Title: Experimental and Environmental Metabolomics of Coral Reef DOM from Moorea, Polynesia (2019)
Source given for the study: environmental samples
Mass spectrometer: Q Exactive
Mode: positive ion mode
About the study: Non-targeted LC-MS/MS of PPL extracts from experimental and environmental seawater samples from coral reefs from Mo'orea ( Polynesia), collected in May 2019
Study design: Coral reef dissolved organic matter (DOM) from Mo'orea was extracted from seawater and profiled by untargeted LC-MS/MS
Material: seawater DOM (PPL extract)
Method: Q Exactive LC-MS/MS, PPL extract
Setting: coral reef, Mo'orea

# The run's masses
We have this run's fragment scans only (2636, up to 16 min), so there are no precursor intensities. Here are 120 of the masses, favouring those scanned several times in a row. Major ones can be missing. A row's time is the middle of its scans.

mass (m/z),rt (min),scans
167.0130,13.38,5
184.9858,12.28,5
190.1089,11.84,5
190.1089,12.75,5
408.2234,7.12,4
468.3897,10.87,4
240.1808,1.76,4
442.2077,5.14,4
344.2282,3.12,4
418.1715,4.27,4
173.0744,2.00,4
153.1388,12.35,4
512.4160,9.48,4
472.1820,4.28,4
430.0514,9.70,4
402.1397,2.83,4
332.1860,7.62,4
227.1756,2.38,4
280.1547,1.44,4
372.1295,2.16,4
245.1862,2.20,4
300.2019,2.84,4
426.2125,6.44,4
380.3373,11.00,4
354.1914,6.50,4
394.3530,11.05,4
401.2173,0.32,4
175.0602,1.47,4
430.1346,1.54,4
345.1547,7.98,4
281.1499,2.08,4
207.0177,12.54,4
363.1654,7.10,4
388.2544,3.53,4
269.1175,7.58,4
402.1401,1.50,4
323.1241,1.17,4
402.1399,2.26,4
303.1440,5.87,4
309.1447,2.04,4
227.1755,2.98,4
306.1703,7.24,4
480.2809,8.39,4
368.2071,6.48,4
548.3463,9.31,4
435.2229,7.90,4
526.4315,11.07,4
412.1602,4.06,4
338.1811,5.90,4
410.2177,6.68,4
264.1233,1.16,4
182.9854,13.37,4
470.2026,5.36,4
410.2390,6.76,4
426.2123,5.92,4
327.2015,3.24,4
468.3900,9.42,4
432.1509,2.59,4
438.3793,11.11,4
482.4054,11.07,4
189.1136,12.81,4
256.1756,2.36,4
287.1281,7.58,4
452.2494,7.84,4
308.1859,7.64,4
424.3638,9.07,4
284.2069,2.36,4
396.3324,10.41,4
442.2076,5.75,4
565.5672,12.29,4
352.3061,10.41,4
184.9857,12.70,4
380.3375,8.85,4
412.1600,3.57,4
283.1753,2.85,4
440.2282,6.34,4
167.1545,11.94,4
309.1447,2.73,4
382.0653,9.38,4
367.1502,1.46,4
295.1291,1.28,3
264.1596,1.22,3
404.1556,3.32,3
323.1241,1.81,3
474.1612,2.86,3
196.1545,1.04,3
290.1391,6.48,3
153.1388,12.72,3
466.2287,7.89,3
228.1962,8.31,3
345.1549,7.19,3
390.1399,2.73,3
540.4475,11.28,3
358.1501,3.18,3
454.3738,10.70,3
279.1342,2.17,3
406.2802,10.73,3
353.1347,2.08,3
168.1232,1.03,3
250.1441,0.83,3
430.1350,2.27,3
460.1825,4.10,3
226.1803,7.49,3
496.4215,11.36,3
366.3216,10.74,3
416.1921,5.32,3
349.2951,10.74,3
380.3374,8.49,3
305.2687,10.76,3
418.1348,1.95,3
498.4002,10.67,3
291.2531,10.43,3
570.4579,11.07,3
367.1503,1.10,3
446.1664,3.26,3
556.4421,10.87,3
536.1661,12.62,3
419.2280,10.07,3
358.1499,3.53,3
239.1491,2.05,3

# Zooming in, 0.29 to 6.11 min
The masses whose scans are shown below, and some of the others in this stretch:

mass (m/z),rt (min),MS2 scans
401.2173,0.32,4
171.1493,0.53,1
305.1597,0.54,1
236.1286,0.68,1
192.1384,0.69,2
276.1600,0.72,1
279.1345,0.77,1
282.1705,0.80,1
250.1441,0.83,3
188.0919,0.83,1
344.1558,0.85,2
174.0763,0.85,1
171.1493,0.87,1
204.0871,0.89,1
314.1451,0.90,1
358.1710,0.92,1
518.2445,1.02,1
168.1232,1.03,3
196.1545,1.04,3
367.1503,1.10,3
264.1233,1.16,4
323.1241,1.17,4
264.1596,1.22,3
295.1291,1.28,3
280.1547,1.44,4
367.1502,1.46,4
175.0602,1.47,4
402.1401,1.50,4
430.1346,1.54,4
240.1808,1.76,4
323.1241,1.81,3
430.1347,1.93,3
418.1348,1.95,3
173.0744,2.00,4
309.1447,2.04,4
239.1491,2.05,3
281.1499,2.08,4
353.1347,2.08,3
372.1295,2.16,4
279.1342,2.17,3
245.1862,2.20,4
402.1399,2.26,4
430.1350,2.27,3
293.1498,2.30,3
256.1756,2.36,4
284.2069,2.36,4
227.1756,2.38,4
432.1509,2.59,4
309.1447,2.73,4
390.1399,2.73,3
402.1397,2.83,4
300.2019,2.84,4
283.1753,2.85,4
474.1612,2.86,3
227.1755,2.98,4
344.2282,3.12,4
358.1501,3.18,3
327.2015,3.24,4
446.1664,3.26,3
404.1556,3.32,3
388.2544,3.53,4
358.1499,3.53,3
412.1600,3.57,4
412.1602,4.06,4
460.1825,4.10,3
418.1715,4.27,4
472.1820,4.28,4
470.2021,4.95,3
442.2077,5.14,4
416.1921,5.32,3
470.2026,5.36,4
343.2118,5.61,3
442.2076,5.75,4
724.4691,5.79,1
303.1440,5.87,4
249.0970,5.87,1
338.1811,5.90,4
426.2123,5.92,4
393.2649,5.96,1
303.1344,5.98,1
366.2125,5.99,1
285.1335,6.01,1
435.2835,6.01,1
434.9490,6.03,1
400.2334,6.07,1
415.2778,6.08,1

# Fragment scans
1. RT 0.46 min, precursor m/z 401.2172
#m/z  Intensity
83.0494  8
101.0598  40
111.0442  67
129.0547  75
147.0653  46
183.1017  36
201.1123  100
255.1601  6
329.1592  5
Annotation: Composition C20H33O8+; not identified further.
Fragment ions: m/z 329.1592 C16H25O7+ (C4H8O lost); m/z 255.1601 C14H23O4+; m/z 201.1123 C10H17O4+; m/z 183.1017 C10H15O3+; m/z 147.0653 C6H11O4+; m/z 129.0547 C6H9O3+; m/z 111.0442 C6H7O2+; m/z 101.0598 C5H9O2+; m/z 83.0494 C5H7O+

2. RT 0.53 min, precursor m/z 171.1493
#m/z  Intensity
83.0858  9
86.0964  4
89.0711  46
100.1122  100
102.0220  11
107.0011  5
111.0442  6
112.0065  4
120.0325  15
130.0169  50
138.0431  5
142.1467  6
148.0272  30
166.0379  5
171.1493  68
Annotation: Ion C9H19N2O+, likely [M+H]+ of C9H18N2O; structure open.
Fragment ions: m/z 171.1493 C9H19N2O+ precursor; m/z 100.1122 C6H14N+ (C3H5NO lost); m/z 89.0711 C3H9N2O+ (C6H10 lost); m/z 86.0964 C5H12N+ (C4H7NO lost); m/z 83.0858 C6H11+ (C3H8N2O lost)

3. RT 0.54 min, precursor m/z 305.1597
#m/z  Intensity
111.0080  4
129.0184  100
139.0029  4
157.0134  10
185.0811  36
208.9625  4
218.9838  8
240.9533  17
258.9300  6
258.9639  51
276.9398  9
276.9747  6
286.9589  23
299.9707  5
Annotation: Ion C14H25O7+, likely [M+H]+ of C14H24O7; structure open.
Fragment ions: m/z 185.0811 C9H13O4+; m/z 157.0134 C6H5O5+; m/z 129.0184 C5H5O4+; m/z 111.0080 C5H3O3+
Structure candidates for C14H24O7 [M+H]+, most likely first: 38% 5-butoxy-3-butoxycarbonyl-3-hydroxy-5-oxopentanoic acid, CCCCOC(=O)CC(O)(CC(=O)O)C(=O)OCCCC; 14% 1,3-Dibutyl citrate, CCCCOC(=O)CC(O)(CC(=O)OCCCC)C(=O)O; 3% 2-[2-(2-ethylhexoxy)-2-oxoethyl]-2-hydroxybutanedioic acid, CCCCC(CC)COC(=O)CC(O)(CC(=O)O)C(=O)O; 45% none of these

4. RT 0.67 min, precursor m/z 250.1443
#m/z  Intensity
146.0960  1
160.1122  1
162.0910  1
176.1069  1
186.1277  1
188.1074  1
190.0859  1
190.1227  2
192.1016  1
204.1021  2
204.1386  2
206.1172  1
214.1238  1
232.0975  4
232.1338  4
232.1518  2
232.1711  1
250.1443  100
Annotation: Composition C14H20NO3+; not identified further.
Fragment ions: m/z 250.1443 C14H20NO3+ precursor; m/z 232.1338 C14H18NO2+ (H2O lost); m/z 214.1238 C14H16NO+ (2 H2O lost); m/z 206.1172 C12H16NO2+ (C2H4O lost); m/z 204.1386 C13H18NO+ (CH2O2 lost); m/z 204.1021 C12H14NO2+ (C2H6O lost); m/z 192.1016 C11H14NO2+ (C3H6O lost); m/z 190.1227 C12H16NO+ (C2H4O2 lost); m/z 190.0859 C11H12NO2+ (C3H8O lost); m/z 188.1074 C12H14NO+ (C2H6O2 lost); m/z 186.1277 C13H16N+ (CH2O2 + H2O lost); m/z 176.1069 C11H14NO+ (C3H6O2 lost); m/z 162.0910 C10H12NO+ (C4H8O2 lost); m/z 160.1122 C11H14N+ (C3H6O3 lost); m/z 146.0960 C10H12N+

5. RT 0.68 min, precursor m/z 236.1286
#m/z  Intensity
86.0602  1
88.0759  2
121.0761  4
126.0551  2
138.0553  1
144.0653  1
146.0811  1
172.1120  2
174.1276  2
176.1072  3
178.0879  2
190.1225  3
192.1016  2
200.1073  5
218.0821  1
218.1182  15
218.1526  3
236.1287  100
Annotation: Composition C13H18NO3+; not identified further.
Fragment ions: m/z 236.1287 C13H18NO3+ precursor; m/z 218.1182 C13H16NO2+ (H2O lost); m/z 200.1073 C13H14NO+ (2 H2O lost); m/z 192.1016 C11H14NO2+ (C2H4O lost); m/z 190.1225 C12H16NO+ (CH2O2 lost); m/z 176.1072 C11H14NO+ (C2H4O2 lost); m/z 174.1276 C12H16N+ (CH2O3 lost); m/z 172.1120 C12H14N+ (CH2O2 + H2O lost); m/z 146.0811 C6H12NO3+ (C7H6 lost); m/z 144.0653 C6H10NO3+ (C7H8 lost); m/z 138.0553 C7H8NO2+ (C6H10O lost); m/z 126.0551 C6H8NO2+; m/z 88.0759 C4H10NO+; m/z 86.0602 C4H8NO+

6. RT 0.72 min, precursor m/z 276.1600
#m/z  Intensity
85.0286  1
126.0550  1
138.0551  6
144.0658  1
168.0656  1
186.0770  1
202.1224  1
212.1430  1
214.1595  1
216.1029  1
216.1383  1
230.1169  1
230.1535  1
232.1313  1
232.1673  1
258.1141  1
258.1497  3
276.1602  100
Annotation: Composition C16H22NO3+; not identified further.
Fragment ions: m/z 276.1602 C16H22NO3+ precursor; m/z 258.1497 C16H20NO2+ (H2O lost); m/z 230.1535 C15H20NO+ (CH2O2 lost); m/z 230.1169 C14H16NO2+ (C2H6O lost); m/z 216.1383 C14H18NO+ (C2H4O2 lost); m/z 216.1029 C13H14NO2+ (C3H8O lost); m/z 214.1595 C15H20N+ (CH2O3 lost); m/z 212.1430 C15H18N+ (CH2O2 + H2O lost); m/z 202.1224 C13H16NO+ (C3H6O2 lost); m/z 168.0656 C8H10NO3+; m/z 144.0658 C6H10NO3+; m/z 138.0551 C7H8NO2+; m/z 126.0550 C6H8NO2+; m/z 85.0286 C4H5O2+

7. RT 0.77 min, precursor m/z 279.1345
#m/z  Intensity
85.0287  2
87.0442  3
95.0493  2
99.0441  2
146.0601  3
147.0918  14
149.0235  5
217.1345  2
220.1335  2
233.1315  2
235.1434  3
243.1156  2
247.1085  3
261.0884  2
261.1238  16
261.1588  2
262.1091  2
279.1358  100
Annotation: Best ion formula, uncertain: C14H19N2O4+.
Fragment ions: m/z 279.1358 C14H19N2O4+ precursor; m/z 261.1238 C14H17N2O3+ (H2O lost); m/z 247.1085 C13H15N2O3+ (CH4O lost); m/z 220.1335 C13H18NO2+ (CHNO2 lost); m/z 217.1345 C13H17N2O+ (CH2O3 lost); m/z 149.0235 C8H5O3+; m/z 147.0918 C9H11N2+; m/z 146.0601 C9H8NO+; m/z 99.0441 C5H7O2+; m/z 95.0493 C6H7O+; m/z 87.0442 C4H7O2+; m/z 85.0287 C4H5O2+

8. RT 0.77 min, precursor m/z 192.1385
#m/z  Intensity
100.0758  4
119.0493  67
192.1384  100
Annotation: Composition C12H18NO+; not identified further. Likely class: Benzene and substituted derivatives.
Fragment ions: m/z 192.1384 C12H18NO+ precursor; m/z 119.0493 C8H7O+ (C4H11N lost); m/z 100.0758 C5H10NO+ (C7H8 lost)

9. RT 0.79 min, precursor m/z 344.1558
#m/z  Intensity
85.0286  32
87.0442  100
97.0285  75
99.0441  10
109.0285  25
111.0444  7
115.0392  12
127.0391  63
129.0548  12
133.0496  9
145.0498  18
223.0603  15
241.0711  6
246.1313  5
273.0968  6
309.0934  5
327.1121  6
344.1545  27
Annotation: Ion C12H26NO10+, likely [M+NH4]+ of C12H22O10; structure open.
Fragment ions: m/z 344.1545 C12H26NO10+ precursor; m/z 273.0968 C12H17O7+; m/z 241.0711 C11H13O6+; m/z 145.0498 C6H9O4+; m/z 133.0496 C5H9O4+; m/z 129.0548 C6H9O3+; m/z 127.0391 C6H7O3+; m/z 115.0392 C5H7O3+; m/z 111.0444 C6H7O2+; m/z 109.0285 C6H5O2+; m/z 99.0441 C5H7O2+; m/z 97.0285 C5H5O2+; m/z 87.0442 C4H7O2+; m/z 85.0286 C4H5O2+

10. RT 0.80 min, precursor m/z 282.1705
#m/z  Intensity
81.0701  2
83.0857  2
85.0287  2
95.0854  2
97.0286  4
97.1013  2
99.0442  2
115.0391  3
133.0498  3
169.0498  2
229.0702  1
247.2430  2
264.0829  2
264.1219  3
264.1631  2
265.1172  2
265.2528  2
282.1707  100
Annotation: Composition C15H24NO4+; not identified further.
Fragment ions: m/z 282.1707 C15H24NO4+ precursor; m/z 169.0498 C8H9O4+; m/z 133.0498 C5H9O4+; m/z 115.0391 C5H7O3+; m/z 99.0442 C5H7O2+; m/z 97.1013 C7H13+; m/z 97.0286 C5H5O2+; m/z 95.0854 C7H11+; m/z 85.0287 C4H5O2+; m/z 83.0857 C6H11+; m/z 81.0701 C6H9+

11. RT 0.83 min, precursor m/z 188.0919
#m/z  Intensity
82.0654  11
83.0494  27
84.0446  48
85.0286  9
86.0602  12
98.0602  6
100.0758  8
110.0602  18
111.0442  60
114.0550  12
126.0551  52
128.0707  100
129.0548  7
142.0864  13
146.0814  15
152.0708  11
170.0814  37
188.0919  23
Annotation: Composition C8H14NO4+; not identified further.
Fragment ions: m/z 188.0919 C8H14NO4+ precursor; m/z 170.0814 C8H12NO3+ (H2O lost); m/z 152.0708 C8H10NO2+ (2 H2O lost); m/z 146.0814 C6H12NO3+ (C2H2O lost); m/z 142.0864 C7H12NO2+ (CH2O2 lost); m/z 129.0548 C6H9O3+ (C2H5NO lost); m/z 128.0707 C6H10NO2+ (C2H4O2 lost); m/z 126.0551 C6H8NO2+ (C2H6O2 lost); m/z 114.0550 C5H8NO2+ (C3H6O2 lost); m/z 111.0442 C6H7O2+ (C2H7NO2 lost); m/z 110.0602 C6H8NO+ (C2H6O3 lost); m/z 100.0758 C5H10NO+ (C3H4O3 lost); m/z 98.0602 C5H8NO+ (C3H6O3 lost); m/z 86.0602 C4H8NO+; m/z 85.0286 C4H5O2+; m/z 84.0446 C4H6NO+; m/z 83.0494 C5H7O+; m/z 82.0654 C5H8N+

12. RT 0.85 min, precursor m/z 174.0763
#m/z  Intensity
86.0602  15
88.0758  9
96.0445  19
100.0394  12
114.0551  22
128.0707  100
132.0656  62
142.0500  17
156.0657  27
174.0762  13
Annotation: Ion C7H12NO4+, likely [M+H]+ of C7H11NO4; structure open.
Fragment ions: m/z 174.0762 C7H12NO4+ precursor; m/z 156.0657 C7H10NO3+ (H2O lost); m/z 142.0500 C6H8NO3+ (CH4O lost); m/z 132.0656 C5H10NO3+ (C2H2O lost); m/z 128.0707 C6H10NO2+ (CH2O2 lost); m/z 114.0551 C5H8NO2+ (C2H4O2 lost); m/z 100.0394 C4H6NO2+ (C3H6O2 lost); m/z 96.0445 C5H6NO+ (C2H6O3 lost); m/z 88.0758 C4H10NO+ (C3H2O3 lost); m/z 86.0602 C4H8NO+ (C3H4O3 lost)

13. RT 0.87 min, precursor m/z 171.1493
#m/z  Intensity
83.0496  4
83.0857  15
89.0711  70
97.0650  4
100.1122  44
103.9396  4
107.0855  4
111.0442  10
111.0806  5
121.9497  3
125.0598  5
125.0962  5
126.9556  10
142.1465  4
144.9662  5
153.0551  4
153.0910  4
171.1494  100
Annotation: Ion C9H19N2O+, likely [M+H]+ of C9H18N2O; structure open.
Fragment ions: m/z 171.1494 C9H19N2O+ precursor; m/z 125.0962 C8H13O+ (CH6N2 lost); m/z 111.0806 C7H11O+ (C2H8N2 lost); m/z 107.0855 C8H11+; m/z 100.1122 C6H14N+ (C3H5NO lost); m/z 97.0650 C6H9O+ (C3H10N2 lost); m/z 89.0711 C3H9N2O+ (C6H10 lost); m/z 83.0857 C6H11+ (C3H8N2O lost); m/z 83.0496 C5H7O+ (C4H12N2 lost)

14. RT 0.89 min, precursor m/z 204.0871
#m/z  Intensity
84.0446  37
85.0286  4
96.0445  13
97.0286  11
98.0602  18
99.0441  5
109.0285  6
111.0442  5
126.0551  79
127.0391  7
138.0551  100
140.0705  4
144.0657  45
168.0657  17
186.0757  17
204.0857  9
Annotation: Composition C8H14NO5+; not identified further.
Fragment ions: m/z 204.0857 C8H14NO5+ precursor; m/z 186.0757 C8H12NO4+ (H2O lost); m/z 168.0657 C8H10NO3+ (2 H2O lost); m/z 144.0657 C6H10NO3+ (C2H4O2 lost); m/z 140.0705 C7H10NO2+ (CH2O2 + H2O lost); m/z 138.0551 C7H8NO2+; m/z 127.0391 C6H7O3+ (C2H7NO2 lost); m/z 126.0551 C6H8NO2+ (C2H6O3 lost); m/z 111.0442 C6H7O2+ (C2H7NO3 lost); m/z 109.0285 C6H5O2+; m/z 99.0441 C5H7O2+; m/z 98.0602 C5H8NO+; m/z 97.0286 C5H5O2+; m/z 96.0445 C5H6NO+; m/z 85.0286 C4H5O2+; m/z 84.0446 C4H6NO+

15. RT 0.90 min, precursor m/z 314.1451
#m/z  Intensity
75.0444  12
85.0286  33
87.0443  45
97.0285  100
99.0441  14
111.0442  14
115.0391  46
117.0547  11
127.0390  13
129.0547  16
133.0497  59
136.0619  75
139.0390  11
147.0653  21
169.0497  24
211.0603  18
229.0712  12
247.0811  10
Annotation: Ion C11H24NO9+, likely [M+NH4]+ of C11H20O9; structure open. Likely class: Organooxygen compounds.
Fragment ions: m/z 247.0811 C10H15O7+; m/z 229.0712 C10H13O6+; m/z 211.0603 C10H11O5+; m/z 169.0497 C8H9O4+; m/z 147.0653 C6H11O4+; m/z 139.0390 C7H7O3+; m/z 133.0497 C5H9O4+; m/z 129.0547 C6H9O3+; m/z 127.0390 C6H7O3+; m/z 117.0547 C5H9O3+; m/z 115.0391 C5H7O3+; m/z 111.0442 C6H7O2+; m/z 99.0441 C5H7O2+; m/z 97.0285 C5H5O2+; m/z 87.0443 C4H7O2+; m/z 85.0286 C4H5O2+; m/z 75.0444 C3H7O2+

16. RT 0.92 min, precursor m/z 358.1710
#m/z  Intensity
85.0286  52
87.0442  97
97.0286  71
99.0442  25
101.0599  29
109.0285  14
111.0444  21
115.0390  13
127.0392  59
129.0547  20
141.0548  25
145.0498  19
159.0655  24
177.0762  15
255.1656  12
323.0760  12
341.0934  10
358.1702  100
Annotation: Ion C13H28NO10+, likely [M+NH4]+ of C13H24O10; structure open.
Fragment ions: m/z 358.1702 C13H28NO10+ precursor; m/z 177.0762 C7H13O5+; m/z 159.0655 C7H11O4+; m/z 145.0498 C6H9O4+; m/z 141.0548 C7H9O3+; m/z 129.0547 C6H9O3+; m/z 127.0392 C6H7O3+; m/z 115.0390 C5H7O3+; m/z 111.0444 C6H7O2+; m/z 109.0285 C6H5O2+; m/z 101.0599 C5H9O2+; m/z 99.0442 C5H7O2+; m/z 97.0286 C5H5O2+; m/z 87.0442 C4H7O2+; m/z 85.0286 C4H5O2+

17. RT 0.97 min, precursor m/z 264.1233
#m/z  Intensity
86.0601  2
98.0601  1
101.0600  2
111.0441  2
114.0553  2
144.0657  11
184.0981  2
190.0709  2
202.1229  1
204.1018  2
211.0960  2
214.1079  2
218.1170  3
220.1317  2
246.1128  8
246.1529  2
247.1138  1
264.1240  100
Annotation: Composition C14H18NO4+; not identified further.
Fragment ions: m/z 264.1240 C14H18NO4+ precursor; m/z 246.1128 C14H16NO3+ (H2O lost); m/z 218.1170 C13H16NO2+ (CH2O2 lost); m/z 214.1079 C10H16NO4+ (C4H2 lost); m/z 211.0960 C11H15O4+ (C3H3N lost); m/z 204.1018 C12H14NO2+ (C2H4O2 lost); m/z 202.1229 C13H16NO+ (CH2O3 lost); m/z 144.0657 C6H10NO3+; m/z 114.0553 C5H8NO2+; m/z 111.0441 C6H7O2+; m/z 101.0600 C5H9O2+; m/z 98.0601 C5H8NO+; m/z 86.0601 C4H8NO+

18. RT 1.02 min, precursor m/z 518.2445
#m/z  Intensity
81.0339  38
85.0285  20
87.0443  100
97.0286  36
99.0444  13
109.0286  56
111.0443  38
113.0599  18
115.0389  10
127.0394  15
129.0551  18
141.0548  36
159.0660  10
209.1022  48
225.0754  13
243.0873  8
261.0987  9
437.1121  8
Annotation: Ion C20H40NO14+, likely [M+NH4]+ of C20H36O14; structure open. Likely class: Organooxygen compounds.
Fragment ions: m/z 243.0873 C11H15O6+; m/z 225.0754 C11H13O5+; m/z 209.1022 C8H17O6+; m/z 159.0660 C7H11O4+; m/z 141.0548 C7H9O3+; m/z 129.0551 C6H9O3+; m/z 127.0394 C6H7O3+; m/z 115.0389 C5H7O3+; m/z 113.0599 C6H9O2+; m/z 111.0443 C6H7O2+; m/z 109.0286 C6H5O2+; m/z 99.0444 C5H7O2+; m/z 97.0286 C5H5O2+; m/z 87.0443 C4H7O2+; m/z 85.0285 C4H5O2+; m/z 81.0339 C5H5O+

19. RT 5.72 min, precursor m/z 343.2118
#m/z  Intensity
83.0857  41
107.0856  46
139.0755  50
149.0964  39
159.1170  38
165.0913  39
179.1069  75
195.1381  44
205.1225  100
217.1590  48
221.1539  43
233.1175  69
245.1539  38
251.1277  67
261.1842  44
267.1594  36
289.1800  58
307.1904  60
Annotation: Ion C18H31O6+, likely [M+H]+ of C18H30O6; structure open.
Fragment ions: m/z 307.1904 C18H27O4+ (2 H2O lost); m/z 289.1800 C18H25O3+ (3 H2O lost); m/z 267.1594 C15H23O4+ (C3H8O2 lost); m/z 245.1539 C16H21O2+; m/z 221.1539 C14H21O2+; m/z 217.1590 C15H21O+; m/z 195.1381 C12H19O2+; m/z 179.1069 C11H15O2+; m/z 165.0913 C10H13O2+; m/z 159.1170 C12H15+; m/z 149.0964 C10H13O+; m/z 139.0755 C8H11O2+; m/z 107.0856 C8H11+; m/z 83.0857 C6H11+

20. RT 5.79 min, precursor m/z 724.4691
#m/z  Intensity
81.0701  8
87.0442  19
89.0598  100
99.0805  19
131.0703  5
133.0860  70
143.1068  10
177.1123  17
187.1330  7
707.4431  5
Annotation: Ion C32H70NO16+, likely [M+NH4]+ of C32H66O16; structure open. Likely class: Organooxygen compounds.
Fragment ions: m/z 707.4431 C32H67O16+ (NH3 lost); m/z 187.1330 C10H19O3+; m/z 177.1123 C8H17O4+; m/z 143.1068 C8H15O2+; m/z 133.0860 C6H13O3+; m/z 131.0703 C6H11O3+; m/z 99.0805 C6H11O+; m/z 89.0598 C4H9O2+; m/z 87.0442 C4H7O2+; m/z 81.0701 C6H9+

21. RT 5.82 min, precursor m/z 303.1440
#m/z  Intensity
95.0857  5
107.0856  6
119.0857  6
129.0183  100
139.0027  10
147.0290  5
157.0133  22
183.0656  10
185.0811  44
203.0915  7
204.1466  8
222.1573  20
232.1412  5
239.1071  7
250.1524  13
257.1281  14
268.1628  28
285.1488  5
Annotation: Ion C14H23O7+, likely [M+H]+ of C14H22O7; structure open.
Fragment ions: m/z 203.0915 C9H15O5+; m/z 185.0811 C9H13O4+; m/z 183.0656 C9H11O4+; m/z 157.0133 C6H5O5+; m/z 147.0290 C5H7O5+; m/z 129.0183 C5H5O4+; m/z 119.0857 C9H11+; m/z 107.0856 C8H11+; m/z 95.0857 C7H11+

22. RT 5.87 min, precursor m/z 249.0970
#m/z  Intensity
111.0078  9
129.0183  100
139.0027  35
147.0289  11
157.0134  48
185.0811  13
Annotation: Tentatively 2-(2-butoxy-2-oxoethyl)-2-hydroxybutanedioic acid, CCCCOC(=O)CC(O)(CC(=O)O)C(=O)O or a related isomer (C10H16O7, [M+H]+).
Fragment ions: m/z 185.0811 C9H13O4+ (CH2O2 + H2O lost); m/z 147.0289 C5H7O5+; m/z 129.0183 C5H5O4+; m/z 111.0078 C5H3O3+
Structure candidates for C10H16O7 [M+H]+, most likely first: 46% 2-(2-butoxy-2-oxoethyl)-2-hydroxybutanedioic acid, CCCCOC(=O)CC(O)(CC(=O)O)C(=O)O; 54% none of these

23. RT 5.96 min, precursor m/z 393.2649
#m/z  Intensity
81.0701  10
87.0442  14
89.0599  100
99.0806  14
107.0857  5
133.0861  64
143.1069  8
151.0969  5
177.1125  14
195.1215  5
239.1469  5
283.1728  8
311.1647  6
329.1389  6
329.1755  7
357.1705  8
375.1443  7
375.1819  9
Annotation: Best ion formula, uncertain: C23H37O5+.
Fragment ions: m/z 151.0969 C6H15O4+; m/z 143.1069 C8H15O2+; m/z 107.0857 C8H11+; m/z 99.0806 C6H11O+; m/z 87.0442 C4H7O2+; m/z 81.0701 C6H9+

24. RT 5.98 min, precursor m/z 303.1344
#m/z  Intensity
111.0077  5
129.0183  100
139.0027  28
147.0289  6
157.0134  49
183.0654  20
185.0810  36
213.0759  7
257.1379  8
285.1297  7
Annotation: Ion C16H19N2O4+, likely [M+H]+ of C16H18N2O4; structure open. This scan alone may not settle the call.
Fragment ions: m/z 185.0810 C9H13O4+; m/z 183.0654 C9H11O4+; m/z 129.0183 C5H5O4+; m/z 111.0077 C5H3O3+
Structure candidates for C16H18N2O4 [M+H]+, most likely first: 7% C=CC1=C(C)C(=CC2=C(C)C(CCC(=O)O)C(=O)N2)NC1=O; 3% CCC1=C(C)C(=O)NC1=CC1=NC(=O)C(CCC(=O)O)=C1C (in silico); 90% none of these

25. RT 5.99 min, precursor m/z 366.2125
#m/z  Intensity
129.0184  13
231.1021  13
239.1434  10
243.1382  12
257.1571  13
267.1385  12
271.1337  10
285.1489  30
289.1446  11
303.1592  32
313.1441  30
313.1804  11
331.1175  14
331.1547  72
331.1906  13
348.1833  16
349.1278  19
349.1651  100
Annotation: Best ion formula, uncertain: C16H32NO8+. This ion alone may not settle the call. Some main peaks are unassigned, so the spectrum may be mixed.

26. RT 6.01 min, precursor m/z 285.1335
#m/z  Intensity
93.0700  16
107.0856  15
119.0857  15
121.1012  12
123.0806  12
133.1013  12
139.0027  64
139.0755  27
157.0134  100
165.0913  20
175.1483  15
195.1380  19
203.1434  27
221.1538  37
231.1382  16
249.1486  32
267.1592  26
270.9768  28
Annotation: Ion C14H21O6+, likely [M+H]+ of C14H20O6; structure open.
Fragment ions: m/z 195.1380 C12H19O2+ (C2H2O4 lost); m/z 165.0913 C10H13O2+; m/z 157.0134 C6H5O5+; m/z 139.0755 C8H11O2+; m/z 133.1013 C10H13+; m/z 123.0806 C8H11O+; m/z 121.1012 C9H13+; m/z 119.0857 C9H11+; m/z 107.0856 C8H11+; m/z 93.0700 C7H9+

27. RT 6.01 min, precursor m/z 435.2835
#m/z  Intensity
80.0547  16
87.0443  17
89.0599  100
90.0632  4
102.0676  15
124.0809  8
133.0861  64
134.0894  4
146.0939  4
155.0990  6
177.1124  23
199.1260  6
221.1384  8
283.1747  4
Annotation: Fragments with one fitting formula: 133.0861 C6H13O3+, 89.0599 C4H9O2+, 87.0443 C4H7O2+.

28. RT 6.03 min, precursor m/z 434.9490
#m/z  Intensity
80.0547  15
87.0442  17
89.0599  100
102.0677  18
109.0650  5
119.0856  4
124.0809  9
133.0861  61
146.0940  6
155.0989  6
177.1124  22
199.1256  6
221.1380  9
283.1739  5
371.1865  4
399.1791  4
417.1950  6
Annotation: Fragments with one fitting formula: 133.0861 C6H13O3+, 109.0650 C7H9O+, 89.0599 C4H9O2+, 87.0442 C4H7O2+.

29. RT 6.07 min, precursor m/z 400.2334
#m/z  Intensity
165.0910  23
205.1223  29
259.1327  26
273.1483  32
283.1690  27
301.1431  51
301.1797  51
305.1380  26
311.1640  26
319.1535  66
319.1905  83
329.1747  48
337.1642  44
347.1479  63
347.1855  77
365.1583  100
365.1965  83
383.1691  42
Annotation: Ion C20H34NO7+, likely [M+NH4]+ of C20H30O7; structure open.
Fragment ions: m/z 365.1965 C20H29O6+ (H2O + NH3 lost); m/z 347.1855 C20H27O5+ (2 H2O + NH3 lost); m/z 337.1642 C18H25O6+; m/z 329.1747 C20H25O4+; m/z 319.1905 C19H27O4+; m/z 319.1535 C18H23O5+; m/z 311.1640 C20H23O3+; m/z 305.1380 C17H21O5+; m/z 301.1797 C19H25O3+; m/z 301.1431 C18H21O4+; m/z 283.1690 C19H23O2+; m/z 273.1483 C17H21O3+; m/z 205.1223 C13H17O2+; m/z 165.0910 C10H13O2+

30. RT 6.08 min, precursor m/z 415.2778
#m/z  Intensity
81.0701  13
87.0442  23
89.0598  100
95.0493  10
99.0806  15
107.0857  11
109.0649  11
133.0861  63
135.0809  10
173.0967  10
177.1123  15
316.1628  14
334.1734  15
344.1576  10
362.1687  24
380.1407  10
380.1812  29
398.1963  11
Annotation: Fragments with one fitting formula: 135.0809 C9H11O+, 133.0861 C6H13O3+, 109.0649 C7H9O+, 107.0857 C8H11+, 99.0806 C6H11O+, 95.0493 C6H7O+, 89.0598 C4H9O2+, 87.0442 C4H7O2+, 81.0701 C6H9+.

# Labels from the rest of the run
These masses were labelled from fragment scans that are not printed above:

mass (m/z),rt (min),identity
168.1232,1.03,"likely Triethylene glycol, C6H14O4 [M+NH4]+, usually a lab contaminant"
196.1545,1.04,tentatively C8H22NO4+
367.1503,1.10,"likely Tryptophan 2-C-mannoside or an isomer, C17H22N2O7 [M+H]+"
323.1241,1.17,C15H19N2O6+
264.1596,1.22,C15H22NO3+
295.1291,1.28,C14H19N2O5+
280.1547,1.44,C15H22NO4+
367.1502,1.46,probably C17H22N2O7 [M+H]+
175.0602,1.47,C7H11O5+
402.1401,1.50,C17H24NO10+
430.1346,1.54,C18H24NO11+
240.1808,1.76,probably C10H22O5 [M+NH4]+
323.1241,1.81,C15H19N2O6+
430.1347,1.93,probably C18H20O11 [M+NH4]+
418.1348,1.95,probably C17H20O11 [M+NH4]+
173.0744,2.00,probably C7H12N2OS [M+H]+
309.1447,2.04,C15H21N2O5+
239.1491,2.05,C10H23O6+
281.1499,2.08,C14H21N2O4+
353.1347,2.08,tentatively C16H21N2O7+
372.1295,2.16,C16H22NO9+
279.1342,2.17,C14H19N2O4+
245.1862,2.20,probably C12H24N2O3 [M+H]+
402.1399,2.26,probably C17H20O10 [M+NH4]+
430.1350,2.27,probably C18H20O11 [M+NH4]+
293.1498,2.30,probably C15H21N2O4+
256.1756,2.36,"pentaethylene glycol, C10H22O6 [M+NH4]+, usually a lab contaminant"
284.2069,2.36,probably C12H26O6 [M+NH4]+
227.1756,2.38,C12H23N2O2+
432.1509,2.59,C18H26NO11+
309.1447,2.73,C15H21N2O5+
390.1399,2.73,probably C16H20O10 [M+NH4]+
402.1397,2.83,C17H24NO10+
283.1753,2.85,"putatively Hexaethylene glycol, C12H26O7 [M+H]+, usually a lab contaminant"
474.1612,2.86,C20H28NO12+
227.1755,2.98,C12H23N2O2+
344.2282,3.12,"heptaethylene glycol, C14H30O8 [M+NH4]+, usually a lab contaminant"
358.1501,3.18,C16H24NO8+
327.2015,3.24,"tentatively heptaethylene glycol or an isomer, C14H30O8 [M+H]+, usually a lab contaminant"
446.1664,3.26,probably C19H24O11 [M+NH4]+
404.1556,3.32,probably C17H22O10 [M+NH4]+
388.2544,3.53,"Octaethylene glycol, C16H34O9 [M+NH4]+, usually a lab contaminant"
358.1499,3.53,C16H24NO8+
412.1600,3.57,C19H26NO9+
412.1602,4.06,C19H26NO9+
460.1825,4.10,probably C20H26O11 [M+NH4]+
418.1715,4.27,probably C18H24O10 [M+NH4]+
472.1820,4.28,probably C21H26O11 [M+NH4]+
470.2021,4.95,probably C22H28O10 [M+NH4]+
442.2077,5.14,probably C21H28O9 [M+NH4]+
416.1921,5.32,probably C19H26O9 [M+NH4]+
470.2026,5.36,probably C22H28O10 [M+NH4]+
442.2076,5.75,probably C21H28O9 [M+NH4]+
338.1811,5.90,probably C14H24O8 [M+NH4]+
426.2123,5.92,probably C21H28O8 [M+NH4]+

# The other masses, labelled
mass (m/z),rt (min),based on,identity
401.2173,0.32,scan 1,C20H33O8+
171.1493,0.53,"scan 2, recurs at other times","probably C9H18N2O [M+H]+ (perhaps background, or a peak's tail)"
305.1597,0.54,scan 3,probably C14H24O7 [M+H]+
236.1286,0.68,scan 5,C13H18NO3+
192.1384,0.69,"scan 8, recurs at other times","C12H18NO+ (perhaps background, or a peak's tail)"
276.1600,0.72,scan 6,C16H22NO3+
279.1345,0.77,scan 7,tentatively C14H19N2O4+
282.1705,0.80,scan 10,C15H24NO4+
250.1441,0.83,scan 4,C14H20NO3+
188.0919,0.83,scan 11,C8H14NO4+
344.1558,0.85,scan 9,probably C12H22O10 [M+NH4]+
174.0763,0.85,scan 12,probably C7H11NO4 [M+H]+
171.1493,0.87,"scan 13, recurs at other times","probably C9H18N2O [M+H]+ (perhaps background, or a peak's tail)"
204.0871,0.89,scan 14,C8H14NO5+
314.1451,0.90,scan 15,probably C11H20O9 [M+NH4]+
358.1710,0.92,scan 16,probably C13H24O10 [M+NH4]+
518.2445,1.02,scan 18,probably C20H36O14 [M+NH4]+
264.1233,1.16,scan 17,C14H18NO4+
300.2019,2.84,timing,"probably [M+NH4]+ of the molecule that gives 283.1753 (putatively Hexaethylene glycol), usually a lab contaminant"
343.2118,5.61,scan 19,probably C18H30O6 [M+H]+
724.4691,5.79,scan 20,"probably C32H66O16 [M+NH4]+, in a PEG-type series, so probably a contaminant"
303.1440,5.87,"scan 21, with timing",probably [M+H-H2O]+ of the molecule that gives 338.1811 (C14H24O8)
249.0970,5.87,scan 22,"tentatively 2-(2-butoxy-2-oxoethyl)-2-hydroxybutanedioic acid or an isomer, C10H16O7 [M+H]+"
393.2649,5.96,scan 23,tentatively C23H37O5+
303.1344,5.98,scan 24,probably C16H18N2O4 [M+H]+
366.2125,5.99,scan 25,tentatively C16H32NO8+ (the spectrum may be mixed)
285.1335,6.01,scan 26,probably C14H20O6 [M+H]+
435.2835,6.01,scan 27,unassigned
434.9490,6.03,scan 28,unassigned
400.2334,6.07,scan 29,probably C20H30O7 [M+NH4]+
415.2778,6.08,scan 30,unassigned

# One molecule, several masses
- At 2.85 min, 2 masses probably come from one molecule, putatively Hexaethylene glycol (C12H26O7), usually a lab contaminant: 283.1753 [M+H]+ and 300.2019 [M+NH4]+.
- At 5.90 min, 2 masses probably come from one molecule, C14H24O8: 338.1811 [M+NH4]+ and 303.1440 [M+H-H2O]+.